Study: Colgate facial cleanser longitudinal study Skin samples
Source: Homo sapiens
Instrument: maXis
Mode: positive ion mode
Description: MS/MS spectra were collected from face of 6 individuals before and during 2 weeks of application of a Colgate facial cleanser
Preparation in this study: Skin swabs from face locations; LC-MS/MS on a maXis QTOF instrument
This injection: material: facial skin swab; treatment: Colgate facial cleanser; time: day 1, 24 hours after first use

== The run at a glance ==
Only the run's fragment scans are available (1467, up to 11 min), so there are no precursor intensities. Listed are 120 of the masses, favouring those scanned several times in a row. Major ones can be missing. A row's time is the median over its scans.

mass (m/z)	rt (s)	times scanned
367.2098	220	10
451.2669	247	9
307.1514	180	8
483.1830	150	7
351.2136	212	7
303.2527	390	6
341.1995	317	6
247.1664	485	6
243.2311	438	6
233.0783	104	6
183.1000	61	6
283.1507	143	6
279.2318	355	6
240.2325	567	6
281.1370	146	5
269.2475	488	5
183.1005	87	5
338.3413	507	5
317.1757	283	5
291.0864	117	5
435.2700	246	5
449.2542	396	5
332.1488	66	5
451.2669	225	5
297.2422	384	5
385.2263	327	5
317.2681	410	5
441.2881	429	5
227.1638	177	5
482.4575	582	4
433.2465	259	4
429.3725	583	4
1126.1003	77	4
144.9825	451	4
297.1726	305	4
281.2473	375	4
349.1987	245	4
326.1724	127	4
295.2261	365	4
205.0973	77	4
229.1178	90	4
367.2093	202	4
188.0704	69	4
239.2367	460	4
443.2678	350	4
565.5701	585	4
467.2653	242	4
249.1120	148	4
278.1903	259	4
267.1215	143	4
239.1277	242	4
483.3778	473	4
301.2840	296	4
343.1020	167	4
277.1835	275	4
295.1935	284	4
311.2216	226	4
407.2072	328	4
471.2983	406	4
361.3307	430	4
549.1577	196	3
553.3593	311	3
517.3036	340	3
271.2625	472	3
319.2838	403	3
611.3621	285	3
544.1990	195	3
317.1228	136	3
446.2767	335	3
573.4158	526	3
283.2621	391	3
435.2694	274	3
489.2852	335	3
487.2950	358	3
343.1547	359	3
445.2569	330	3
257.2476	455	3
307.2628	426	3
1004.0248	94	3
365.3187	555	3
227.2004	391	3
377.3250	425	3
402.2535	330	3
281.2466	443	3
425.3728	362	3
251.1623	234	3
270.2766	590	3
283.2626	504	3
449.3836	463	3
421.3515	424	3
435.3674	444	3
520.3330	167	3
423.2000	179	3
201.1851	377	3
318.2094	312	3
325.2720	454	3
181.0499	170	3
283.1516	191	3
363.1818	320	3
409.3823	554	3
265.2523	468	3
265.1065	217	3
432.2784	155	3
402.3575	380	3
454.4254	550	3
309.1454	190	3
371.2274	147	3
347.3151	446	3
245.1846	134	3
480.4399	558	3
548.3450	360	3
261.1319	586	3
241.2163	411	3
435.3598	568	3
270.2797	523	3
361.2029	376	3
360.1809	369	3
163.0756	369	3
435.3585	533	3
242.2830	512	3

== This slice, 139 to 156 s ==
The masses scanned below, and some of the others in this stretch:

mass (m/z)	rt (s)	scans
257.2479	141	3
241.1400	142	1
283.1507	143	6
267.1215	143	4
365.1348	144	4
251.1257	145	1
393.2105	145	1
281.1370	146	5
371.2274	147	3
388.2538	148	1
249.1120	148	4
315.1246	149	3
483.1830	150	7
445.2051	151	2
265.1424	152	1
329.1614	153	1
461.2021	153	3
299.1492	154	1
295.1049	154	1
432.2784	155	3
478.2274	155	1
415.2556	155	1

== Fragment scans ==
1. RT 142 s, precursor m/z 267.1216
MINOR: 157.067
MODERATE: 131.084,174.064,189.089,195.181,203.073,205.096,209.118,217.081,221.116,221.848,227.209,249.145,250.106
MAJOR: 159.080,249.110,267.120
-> Ion C14H19O5+, likely [M+H]+ of C14H18O5; structure open.
Structure candidates for C14H18O5 [M+H]+, most likely first: 3-methoxyl-botryosphaerone D, CCc1c(OC)cc2c(c1O)C(=O)CC(OC)C2O (0.06); 6,7-dihydroxy-5-methoxy-3-pentyl-3H-2-benzofuran-1-one, CCCCCC1OC(=O)c2c1cc(OC)c(O)c2O (0.04); other (0.90)
Annotated peaks: 267.120 = C14H19O5+ (precursor); 249.110 = C14H17O4+ loss of H2O; 221.116 = C13H17O3+ loss of CH2O2; 209.118 = C12H17O3+ loss of C2H2O2; 159.080 = C11H11O+; 131.084 = C10H11+

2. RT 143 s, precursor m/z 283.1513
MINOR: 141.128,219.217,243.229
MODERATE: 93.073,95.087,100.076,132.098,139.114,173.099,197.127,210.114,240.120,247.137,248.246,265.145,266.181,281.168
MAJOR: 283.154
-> Best ion formula, uncertain: C15H23O5+. A better scan would help confirm this.

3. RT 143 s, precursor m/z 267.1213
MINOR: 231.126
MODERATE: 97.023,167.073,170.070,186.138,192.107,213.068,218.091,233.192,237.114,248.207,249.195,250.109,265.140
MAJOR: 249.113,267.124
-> Ion formula C14H19O5+; adduct and structure open. A better scan would help confirm this.

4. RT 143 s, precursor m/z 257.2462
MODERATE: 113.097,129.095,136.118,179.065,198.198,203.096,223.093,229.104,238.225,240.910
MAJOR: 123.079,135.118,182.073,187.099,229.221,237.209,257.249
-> Best ion formula, uncertain: C16H33O2+. A better scan would help confirm this.

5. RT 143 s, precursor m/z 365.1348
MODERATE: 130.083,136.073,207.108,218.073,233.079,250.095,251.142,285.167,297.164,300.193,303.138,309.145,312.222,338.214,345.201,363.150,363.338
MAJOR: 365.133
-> Best ion formula, uncertain: C20H22NaO5+. Another ion of the same compound would help confirm this.

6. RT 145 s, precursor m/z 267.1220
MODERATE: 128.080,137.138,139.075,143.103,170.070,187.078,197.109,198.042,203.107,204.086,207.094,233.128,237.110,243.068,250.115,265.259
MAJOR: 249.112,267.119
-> Best ion formula, uncertain: C14H19O5+.
Structure candidates for C14H18O5 [M+H]+, most likely first: 3-(1-hydroxybutyl)-5,7-dimethoxy-3H-2-benzofuran-1-one, CCCC(O)C1OC(=O)c2c(OC)cc(OC)cc21 (0.14); CCC(O)C1OC(=O)c2c(OC)cc(OC)c(C)c21 (0.03); other (0.83)
Annotated peaks: 267.119 = C14H19O5+ (precursor); 249.112 = C14H17O4+ loss of H2O; 203.107 = C13H15O2+ loss of CH2O2 + H2O; 139.075 = C8H11O2+

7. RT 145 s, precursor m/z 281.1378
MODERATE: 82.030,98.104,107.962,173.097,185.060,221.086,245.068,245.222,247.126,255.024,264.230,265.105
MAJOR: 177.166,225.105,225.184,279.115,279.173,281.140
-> Best ion formula, uncertain: C15H21O5+. A better scan would help confirm this. Some main peaks are unassigned, so the spectrum may be mixed.

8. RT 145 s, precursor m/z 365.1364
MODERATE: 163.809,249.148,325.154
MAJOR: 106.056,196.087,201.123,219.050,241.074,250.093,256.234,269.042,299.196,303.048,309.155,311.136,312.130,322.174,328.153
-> Ion formula C20H22NaO5+; adduct and structure open. Another ion of the same compound would help confirm this.

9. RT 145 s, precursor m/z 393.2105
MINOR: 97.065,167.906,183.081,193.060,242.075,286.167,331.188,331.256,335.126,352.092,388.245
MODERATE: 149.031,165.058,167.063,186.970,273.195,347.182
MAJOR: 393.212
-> Ion formula C16H34NaO9+; adduct and structure open. Another ion of the same compound would help confirm this.

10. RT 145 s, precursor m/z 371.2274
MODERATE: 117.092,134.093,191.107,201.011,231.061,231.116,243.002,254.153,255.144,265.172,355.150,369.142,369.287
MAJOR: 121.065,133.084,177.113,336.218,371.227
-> Ion formula C16H35O9+; adduct and structure open. A better scan would help confirm this.

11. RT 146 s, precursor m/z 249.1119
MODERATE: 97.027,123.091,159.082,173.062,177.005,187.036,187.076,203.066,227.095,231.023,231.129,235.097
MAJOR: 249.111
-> Best ion formula, uncertain: C14H17O4+. A better scan would help confirm this.

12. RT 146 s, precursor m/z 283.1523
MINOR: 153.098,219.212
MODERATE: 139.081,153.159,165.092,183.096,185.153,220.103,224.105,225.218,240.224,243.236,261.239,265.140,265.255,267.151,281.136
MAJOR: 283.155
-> Best ion formula, uncertain: C15H23O5+. A better scan would help confirm this.

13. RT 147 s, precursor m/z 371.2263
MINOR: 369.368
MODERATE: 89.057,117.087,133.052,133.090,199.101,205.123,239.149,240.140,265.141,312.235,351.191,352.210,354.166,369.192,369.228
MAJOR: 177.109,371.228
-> Ion formula C16H35O9+; adduct and structure open. A better scan would help confirm this.

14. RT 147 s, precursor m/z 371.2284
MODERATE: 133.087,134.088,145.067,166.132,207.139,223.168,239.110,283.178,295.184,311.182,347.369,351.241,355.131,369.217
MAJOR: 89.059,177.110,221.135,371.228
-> Best ion formula, uncertain: C16H35O9+. A better scan would help confirm this.

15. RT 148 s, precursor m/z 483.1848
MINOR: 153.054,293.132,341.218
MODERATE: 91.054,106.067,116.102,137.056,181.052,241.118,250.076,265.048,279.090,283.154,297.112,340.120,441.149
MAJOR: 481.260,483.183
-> Ion formula C21H32NaO11+; adduct and structure open. Another ion of the same compound would help confirm this.

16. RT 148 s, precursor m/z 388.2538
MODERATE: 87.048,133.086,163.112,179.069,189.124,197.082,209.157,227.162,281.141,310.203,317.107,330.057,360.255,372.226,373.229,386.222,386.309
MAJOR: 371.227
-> Likely Octaethylene glycol, OCCOCCOCCOCCOCCOCCOCCOCCO (C16H34O9, [M+NH4]+). A better scan would help confirm this.
Structure candidates for C16H34O9 [M+NH4]+, most likely first: Octaethylene glycol, OCCOCCOCCOCCOCCOCCOCCOCCO (0.85); other (0.15)
Annotated peaks: 371.227 = C16H35O9+ loss of NH3; 227.162 = C13H23O3+; 197.082 = C10H13O4+; 179.069 = C10H11O3+; 163.112 = C11H15O+; 133.086 = C6H13O3+ (piece *CCOCCOCCO)

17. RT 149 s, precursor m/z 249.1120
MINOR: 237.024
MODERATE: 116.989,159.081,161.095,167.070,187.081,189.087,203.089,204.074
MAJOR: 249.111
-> Best ion formula, uncertain: C14H17O4+.

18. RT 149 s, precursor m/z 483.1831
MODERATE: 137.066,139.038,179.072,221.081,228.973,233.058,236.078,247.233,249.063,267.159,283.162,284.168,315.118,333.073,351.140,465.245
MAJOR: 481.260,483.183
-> Ion formula C21H32NaO11+; adduct and structure open. Another ion of the same compound would help confirm this.

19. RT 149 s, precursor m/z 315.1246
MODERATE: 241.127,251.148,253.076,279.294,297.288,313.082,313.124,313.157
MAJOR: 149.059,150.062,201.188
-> Best ion formula, uncertain: C18H19O5+. A better scan would help confirm this.

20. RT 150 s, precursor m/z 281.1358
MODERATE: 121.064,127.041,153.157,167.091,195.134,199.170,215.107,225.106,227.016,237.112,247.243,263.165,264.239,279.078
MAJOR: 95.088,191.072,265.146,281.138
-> Best ion formula, uncertain: C15H21O5+. A better scan would help confirm this.

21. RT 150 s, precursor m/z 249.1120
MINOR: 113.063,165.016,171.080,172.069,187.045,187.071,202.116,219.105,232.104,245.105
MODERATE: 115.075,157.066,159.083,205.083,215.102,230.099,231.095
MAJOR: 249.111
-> Ion formula C14H17O4+; adduct and structure open. A better scan would help confirm this.

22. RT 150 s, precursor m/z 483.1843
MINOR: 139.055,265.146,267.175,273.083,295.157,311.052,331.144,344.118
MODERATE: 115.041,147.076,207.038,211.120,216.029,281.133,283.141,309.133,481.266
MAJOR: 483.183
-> Ion formula C21H32NaO11+; adduct and structure open. Another ion of the same compound would help confirm this.

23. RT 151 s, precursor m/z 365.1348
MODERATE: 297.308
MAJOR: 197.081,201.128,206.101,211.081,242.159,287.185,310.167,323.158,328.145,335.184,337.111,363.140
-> Ranked ion formulas (unconfirmed): C17H21N2O7+, score 0.09.

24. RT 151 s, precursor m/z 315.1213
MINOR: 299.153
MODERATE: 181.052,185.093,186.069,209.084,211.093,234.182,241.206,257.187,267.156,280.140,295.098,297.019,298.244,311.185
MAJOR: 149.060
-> Best ion formula, uncertain: C18H19O5+. A better scan would help confirm this.

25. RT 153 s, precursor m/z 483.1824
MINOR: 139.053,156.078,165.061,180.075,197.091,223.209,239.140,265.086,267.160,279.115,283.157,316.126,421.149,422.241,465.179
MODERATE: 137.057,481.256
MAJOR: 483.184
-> Best ion formula, uncertain: C21H32NaO11+. Another ion of the same compound would help confirm this.

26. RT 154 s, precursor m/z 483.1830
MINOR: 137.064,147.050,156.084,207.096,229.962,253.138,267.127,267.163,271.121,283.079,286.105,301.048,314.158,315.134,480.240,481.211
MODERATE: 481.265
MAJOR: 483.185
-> Ion formula C21H32NaO11+; adduct and structure open. Another ion of the same compound would help confirm this.

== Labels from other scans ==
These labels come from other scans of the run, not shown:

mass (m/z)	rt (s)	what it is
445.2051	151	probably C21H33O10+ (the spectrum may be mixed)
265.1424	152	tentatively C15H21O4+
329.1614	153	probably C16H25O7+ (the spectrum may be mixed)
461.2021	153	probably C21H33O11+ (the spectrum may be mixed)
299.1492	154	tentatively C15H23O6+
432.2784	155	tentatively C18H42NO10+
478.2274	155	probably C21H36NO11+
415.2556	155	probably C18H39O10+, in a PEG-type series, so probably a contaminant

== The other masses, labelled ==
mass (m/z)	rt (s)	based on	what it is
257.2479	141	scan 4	tentatively C16H33O2+
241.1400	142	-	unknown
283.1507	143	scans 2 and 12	tentatively C15H23O5+
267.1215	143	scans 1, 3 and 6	probably C14H18O5 [M+H]+
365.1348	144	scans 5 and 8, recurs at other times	tentatively C20H22NaO5+ (perhaps background, or a peak's tail)
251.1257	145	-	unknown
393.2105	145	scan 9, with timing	probably [M+Na]+ of the molecule that gives 388.2538 (likely Octaethylene glycol), usually a lab contaminant
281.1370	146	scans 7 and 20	tentatively C15H21O5+ (the spectrum may be mixed)
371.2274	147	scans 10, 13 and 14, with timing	probably [M+H]+ of the molecule that gives 388.2538 (likely Octaethylene glycol), usually a lab contaminant
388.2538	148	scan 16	likely Octaethylene glycol, C16H34O9 [M+NH4]+, usually a lab contaminant
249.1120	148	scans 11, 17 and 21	tentatively C14H17O4+
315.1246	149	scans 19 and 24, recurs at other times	tentatively C18H19O5+ (perhaps background, or a peak's tail)
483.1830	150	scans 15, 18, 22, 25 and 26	probably C21H32NaO11+
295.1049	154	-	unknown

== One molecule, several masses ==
- At 148 s, 3 masses probably come from one molecule, likely Octaethylene glycol (C16H34O9), usually a lab contaminant: 388.2538 [M+NH4]+, 371.2274 [M+H]+ and 393.2105 [M+Na]+.